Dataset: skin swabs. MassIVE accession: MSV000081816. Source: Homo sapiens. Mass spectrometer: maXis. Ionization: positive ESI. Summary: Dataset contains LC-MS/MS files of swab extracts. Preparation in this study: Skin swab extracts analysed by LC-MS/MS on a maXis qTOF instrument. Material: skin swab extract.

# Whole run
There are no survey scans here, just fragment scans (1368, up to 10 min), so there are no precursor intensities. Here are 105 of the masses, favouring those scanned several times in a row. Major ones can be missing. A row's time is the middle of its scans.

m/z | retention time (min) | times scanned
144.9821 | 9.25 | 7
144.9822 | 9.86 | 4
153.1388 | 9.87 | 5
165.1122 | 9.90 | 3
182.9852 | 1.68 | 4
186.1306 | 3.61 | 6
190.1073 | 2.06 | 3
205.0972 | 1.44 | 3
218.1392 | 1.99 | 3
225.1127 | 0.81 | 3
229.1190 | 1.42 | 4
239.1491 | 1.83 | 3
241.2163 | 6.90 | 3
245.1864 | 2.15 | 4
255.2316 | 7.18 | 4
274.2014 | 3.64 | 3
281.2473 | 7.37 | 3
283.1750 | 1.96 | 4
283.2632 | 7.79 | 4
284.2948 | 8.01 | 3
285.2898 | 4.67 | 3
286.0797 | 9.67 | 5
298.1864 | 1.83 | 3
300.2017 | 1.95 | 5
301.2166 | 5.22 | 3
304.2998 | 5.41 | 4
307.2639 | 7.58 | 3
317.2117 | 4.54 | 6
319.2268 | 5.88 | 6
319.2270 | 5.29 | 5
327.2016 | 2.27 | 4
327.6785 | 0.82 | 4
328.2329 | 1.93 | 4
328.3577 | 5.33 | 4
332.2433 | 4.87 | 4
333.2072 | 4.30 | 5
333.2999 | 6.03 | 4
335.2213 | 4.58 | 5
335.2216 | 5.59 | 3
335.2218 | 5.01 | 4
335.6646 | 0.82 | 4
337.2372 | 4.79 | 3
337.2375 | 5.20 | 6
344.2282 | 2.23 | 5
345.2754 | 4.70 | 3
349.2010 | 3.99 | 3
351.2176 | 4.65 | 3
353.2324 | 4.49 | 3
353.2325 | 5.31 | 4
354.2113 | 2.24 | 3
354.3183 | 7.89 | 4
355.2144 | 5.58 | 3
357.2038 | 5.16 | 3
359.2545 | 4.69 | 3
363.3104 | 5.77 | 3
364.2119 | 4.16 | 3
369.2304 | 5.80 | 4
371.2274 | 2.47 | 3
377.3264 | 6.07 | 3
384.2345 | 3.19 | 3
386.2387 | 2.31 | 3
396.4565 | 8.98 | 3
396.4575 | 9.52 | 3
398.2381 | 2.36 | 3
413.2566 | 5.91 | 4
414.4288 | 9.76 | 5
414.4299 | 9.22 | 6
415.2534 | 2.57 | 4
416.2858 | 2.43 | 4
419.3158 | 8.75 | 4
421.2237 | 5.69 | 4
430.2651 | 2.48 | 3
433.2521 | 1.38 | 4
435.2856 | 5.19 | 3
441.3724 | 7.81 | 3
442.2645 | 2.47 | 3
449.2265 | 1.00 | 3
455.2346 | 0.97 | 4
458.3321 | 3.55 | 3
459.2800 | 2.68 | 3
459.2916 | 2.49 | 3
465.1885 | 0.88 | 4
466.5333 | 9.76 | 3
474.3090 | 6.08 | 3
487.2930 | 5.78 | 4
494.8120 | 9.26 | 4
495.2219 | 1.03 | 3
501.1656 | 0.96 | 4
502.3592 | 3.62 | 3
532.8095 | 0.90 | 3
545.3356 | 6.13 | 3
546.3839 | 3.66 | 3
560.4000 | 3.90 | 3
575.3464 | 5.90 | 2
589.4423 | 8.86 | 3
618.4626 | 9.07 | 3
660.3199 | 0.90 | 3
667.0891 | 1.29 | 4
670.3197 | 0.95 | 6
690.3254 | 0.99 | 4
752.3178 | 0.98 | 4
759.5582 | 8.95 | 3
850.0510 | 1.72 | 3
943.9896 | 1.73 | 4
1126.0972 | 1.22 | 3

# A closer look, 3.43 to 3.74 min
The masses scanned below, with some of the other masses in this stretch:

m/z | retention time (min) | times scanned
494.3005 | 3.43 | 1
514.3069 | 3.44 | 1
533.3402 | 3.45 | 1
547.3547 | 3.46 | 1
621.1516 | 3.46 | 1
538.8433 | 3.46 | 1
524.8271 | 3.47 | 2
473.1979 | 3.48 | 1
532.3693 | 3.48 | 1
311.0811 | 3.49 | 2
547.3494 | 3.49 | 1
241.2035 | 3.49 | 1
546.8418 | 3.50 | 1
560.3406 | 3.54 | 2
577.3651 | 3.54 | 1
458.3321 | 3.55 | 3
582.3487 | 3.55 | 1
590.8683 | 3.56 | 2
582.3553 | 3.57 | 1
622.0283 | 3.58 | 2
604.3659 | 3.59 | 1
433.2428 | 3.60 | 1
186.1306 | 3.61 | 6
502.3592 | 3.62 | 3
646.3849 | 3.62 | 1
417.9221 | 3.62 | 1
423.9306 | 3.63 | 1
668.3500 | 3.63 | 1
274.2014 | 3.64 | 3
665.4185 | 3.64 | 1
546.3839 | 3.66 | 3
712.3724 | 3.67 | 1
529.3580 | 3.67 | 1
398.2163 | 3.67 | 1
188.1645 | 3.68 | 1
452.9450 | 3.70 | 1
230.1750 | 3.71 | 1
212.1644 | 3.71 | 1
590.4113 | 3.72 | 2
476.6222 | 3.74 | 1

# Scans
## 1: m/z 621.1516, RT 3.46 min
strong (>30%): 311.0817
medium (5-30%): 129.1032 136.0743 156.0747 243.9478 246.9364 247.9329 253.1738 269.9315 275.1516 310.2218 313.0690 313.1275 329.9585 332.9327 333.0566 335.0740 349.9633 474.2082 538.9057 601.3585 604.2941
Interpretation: The ion at 311.0817 would be the monomer if this is a proton-bound dimer.

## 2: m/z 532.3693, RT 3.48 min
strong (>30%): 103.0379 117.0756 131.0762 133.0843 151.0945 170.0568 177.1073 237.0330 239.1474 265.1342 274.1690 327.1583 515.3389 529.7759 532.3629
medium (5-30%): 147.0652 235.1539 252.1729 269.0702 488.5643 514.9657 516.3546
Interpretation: Ion formula probably C24H54NO11+. This scan alone may not settle the call.

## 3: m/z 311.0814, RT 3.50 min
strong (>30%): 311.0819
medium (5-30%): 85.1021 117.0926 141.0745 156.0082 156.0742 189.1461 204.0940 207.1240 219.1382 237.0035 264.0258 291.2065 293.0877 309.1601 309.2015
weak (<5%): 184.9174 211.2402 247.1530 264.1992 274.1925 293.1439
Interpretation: Ion formula probably C12H15N4O4S+.

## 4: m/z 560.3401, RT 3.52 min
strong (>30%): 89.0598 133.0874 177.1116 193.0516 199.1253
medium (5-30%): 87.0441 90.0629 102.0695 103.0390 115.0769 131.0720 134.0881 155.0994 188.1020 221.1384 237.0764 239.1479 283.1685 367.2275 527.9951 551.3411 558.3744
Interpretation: By mass alone: 115.0769 C6H11O2+, 89.0598 C4H9O2+, 87.0441 C4H7O2+.

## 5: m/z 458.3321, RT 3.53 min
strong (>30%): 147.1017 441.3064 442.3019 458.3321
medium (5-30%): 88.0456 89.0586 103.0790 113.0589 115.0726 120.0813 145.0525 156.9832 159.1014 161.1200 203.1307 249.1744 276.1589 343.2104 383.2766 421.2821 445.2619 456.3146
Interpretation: Precursor loses NH3 to 441.3064. By mass alone: 89.0586 C4H9O2+.

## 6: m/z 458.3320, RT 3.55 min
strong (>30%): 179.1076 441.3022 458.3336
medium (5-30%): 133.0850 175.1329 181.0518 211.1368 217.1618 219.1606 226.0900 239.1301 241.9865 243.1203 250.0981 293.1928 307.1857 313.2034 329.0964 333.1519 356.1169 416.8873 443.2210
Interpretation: Precursor loses NH3 to 441.3022.

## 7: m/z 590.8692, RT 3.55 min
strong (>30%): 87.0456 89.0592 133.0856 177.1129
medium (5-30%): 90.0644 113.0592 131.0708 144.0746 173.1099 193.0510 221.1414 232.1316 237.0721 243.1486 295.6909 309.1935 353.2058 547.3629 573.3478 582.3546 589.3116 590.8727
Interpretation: By mass alone: 89.0592 C4H9O2+, 87.0456 C4H7O2+.

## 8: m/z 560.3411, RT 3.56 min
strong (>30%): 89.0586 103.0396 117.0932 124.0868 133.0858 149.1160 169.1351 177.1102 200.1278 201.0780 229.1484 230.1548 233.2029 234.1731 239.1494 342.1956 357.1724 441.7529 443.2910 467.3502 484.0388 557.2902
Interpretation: By mass alone: 169.1351 C9H17N2O+, 149.1160 C7H17O3+, 89.0586 C4H9O2+.

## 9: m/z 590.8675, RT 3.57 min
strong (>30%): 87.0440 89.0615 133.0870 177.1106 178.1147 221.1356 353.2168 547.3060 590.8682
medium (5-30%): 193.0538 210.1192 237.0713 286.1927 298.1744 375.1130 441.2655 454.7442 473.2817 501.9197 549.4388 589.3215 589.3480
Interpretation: By mass alone: 89.0615 C4H9O2+, 87.0440 C4H7O2+.

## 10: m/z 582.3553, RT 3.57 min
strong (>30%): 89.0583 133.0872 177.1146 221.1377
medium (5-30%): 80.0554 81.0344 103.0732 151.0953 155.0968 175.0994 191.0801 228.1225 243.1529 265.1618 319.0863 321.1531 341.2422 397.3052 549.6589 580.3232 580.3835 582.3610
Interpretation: By mass alone: 89.0583 C4H9O2+. Ranked ion formulas (unconfirmed): C31H53NO7P+ 0.18.

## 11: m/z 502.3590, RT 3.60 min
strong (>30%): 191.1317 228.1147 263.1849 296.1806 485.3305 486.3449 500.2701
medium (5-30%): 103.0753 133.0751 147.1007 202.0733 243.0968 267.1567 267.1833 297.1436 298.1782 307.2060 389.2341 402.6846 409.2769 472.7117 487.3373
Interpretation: Precursor loses NH3 to 485.3305.

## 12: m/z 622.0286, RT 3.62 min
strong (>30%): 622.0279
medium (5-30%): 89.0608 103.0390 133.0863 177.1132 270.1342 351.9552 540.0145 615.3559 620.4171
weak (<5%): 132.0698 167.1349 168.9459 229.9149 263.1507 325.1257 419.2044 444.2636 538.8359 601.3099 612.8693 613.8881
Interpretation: By mass alone: 89.0608 C4H9O2+.

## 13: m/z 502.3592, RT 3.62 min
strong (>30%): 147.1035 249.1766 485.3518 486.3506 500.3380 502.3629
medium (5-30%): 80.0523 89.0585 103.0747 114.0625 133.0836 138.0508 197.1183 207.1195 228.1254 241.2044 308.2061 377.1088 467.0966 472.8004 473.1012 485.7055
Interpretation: By mass alone: 89.0585 C4H9O2+.

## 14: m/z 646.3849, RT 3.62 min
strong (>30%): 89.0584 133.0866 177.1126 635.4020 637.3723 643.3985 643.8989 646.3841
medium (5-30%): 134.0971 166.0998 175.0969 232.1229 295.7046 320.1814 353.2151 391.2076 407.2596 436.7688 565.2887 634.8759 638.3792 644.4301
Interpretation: Ion formula probably C32H56NO12+. The call may need more than this one scan.

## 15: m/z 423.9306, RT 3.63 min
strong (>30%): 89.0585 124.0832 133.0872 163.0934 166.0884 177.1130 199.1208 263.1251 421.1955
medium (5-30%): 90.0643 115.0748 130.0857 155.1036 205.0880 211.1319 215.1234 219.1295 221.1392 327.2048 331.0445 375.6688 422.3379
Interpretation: By mass alone: 89.0585 C4H9O2+.

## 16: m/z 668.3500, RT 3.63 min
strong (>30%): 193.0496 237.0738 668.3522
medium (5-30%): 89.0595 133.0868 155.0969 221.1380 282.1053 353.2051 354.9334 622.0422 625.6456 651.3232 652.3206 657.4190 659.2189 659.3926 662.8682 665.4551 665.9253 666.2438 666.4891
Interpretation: Likely formula C30H50O15 ([M+NH4]+, ion C30H54NO15+). This scan alone may not settle the call.
Peaks:
  m/z 89.0595 C4H9O2+
  m/z 133.0868 C6H13O3+
  m/z 193.0496 C10H9O4+
  m/z 221.1380 C10H21O5+
  m/z 237.0738 C12H13O5+
  m/z 651.3232 C30H51O15+ loss of NH3
  m/z 652.3206 C29H50NO15+ loss of CH4
  m/z 668.3522 C30H54NO15+ (precursor)

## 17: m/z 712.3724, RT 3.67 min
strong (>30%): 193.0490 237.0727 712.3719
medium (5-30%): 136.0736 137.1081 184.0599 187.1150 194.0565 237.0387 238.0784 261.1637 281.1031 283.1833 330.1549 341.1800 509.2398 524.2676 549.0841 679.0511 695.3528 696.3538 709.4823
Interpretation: Likely formula C32H54O16 ([M+NH4]+, ion C32H58NO16+). This scan alone may not settle the call.
Peaks:
  m/z 184.0599 C8H10NO4+
  m/z 193.0490 C10H9O4+
  m/z 237.0387 C11H9O6+
  m/z 237.0727 C12H13O5+
  m/z 261.1637 C20H21+
  m/z 281.1031 C14H17O6+
  m/z 330.1549 C15H24NO7+
  m/z 341.1800 C14H29O9+
  m/z 509.2398 C19H41O15+
  m/z 524.2676 C23H42NO12+ loss of C9H16O4
  m/z 695.3528 C32H55O16+ loss of NH3
  m/z 712.3719 C32H58NO16+ (precursor)

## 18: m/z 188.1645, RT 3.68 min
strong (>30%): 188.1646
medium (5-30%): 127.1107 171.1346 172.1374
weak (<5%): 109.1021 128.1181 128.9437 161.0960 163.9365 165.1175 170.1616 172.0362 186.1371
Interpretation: Ion formula probably C10H22NO2+.

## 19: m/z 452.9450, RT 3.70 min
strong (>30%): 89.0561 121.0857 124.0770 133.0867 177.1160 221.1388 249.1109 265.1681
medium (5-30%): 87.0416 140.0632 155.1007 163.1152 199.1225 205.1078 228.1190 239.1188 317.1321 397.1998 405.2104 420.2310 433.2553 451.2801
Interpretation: Ranked ion formulas (unconfirmed): C12H17BrCl2KN4O3+ 0.28.

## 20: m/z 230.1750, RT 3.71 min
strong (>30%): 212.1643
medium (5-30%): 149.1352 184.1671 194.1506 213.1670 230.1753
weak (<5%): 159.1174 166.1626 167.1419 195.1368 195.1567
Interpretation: Likely formula C12H23NO3 ([M+H]+, ion C12H24NO3+). This scan alone may not settle the call.
Peaks:
  m/z 212.1643 C12H22NO2+ loss of H2O
  m/z 230.1753 C12H24NO3+ (precursor)

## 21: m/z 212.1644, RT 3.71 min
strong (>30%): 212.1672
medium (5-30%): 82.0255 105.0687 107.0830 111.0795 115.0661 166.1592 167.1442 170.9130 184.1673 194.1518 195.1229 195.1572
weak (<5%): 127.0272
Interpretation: Comes out with scan 20, and together they fit one molecule, C12H23NO3, as [M+H]+ there and [M+H-H2O]+ here. Going by this scan only: Precursor loses CH3NO to 167.1442, CH2O2 to 166.1592. Ranked ion formulas (unconfirmed): C12H22NO2+ 0.90. Assuming C12H22NO2+: fragments: 194.1518 C12H20NO+, 184.1673 C11H22NO+, 167.1442 C11H19O+, 166.1592 C11H20N+, 111.0795 C7H11O+, 105.0687 C8H9+.

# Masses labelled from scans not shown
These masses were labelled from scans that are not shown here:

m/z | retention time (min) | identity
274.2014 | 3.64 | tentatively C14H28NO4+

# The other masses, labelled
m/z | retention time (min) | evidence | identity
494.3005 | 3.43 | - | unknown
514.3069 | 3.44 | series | probably an ethoxylated polymer, in a series 44.026 Da apart in neutral mass
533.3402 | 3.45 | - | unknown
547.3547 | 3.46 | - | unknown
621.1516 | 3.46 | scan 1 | unknown
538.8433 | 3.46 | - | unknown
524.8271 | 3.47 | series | probably an ethoxylated polymer, in a series 44.026 Da apart in neutral mass
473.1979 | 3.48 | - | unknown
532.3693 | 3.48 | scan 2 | tentatively C24H54NO11+
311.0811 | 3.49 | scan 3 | tentatively C12H15N4O4S+
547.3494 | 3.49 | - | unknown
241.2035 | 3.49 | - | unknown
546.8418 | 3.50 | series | probably an ethoxylated polymer, in a series 44.026 Da apart in neutral mass
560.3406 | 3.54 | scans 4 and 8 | unknown
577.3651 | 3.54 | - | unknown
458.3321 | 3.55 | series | probably an ethoxylated polymer, in a series 44.026 Da apart in neutral mass
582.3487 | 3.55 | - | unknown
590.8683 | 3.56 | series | probably an ethoxylated polymer, in a series 44.026 Da apart in neutral mass
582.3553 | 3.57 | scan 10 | unknown
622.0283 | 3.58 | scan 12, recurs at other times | unknown (perhaps background, or a peak's tail)
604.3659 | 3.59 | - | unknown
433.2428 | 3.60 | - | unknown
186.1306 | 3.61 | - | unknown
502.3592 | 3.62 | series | probably an ethoxylated polymer, in a series 44.026 Da apart in neutral mass
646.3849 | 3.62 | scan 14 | tentatively C32H56NO12+
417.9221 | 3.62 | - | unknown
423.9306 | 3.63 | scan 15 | unknown
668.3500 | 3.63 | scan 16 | probably C30H50O15 [M+NH4]+
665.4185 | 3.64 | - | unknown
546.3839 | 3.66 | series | probably an ethoxylated polymer, in a series 44.026 Da apart in neutral mass
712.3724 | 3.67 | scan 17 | probably C32H54O16 [M+NH4]+
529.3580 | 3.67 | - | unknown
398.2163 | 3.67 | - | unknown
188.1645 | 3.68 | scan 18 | tentatively C10H22NO2+
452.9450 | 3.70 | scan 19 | unknown
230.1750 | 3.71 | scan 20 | probably C12H23NO3 [M+H]+
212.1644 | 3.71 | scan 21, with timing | probably [M+H-H2O]+ of the molecule that gives 230.1750 (C12H23NO3)
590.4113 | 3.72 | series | probably an ethoxylated polymer, in a series 44.026 Da apart in neutral mass
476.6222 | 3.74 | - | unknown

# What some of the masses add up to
- At 3.71 min, 2 masses probably come from one molecule, C12H23NO3: 230.1750 [M+H]+ and 212.1644 [M+H-H2O]+.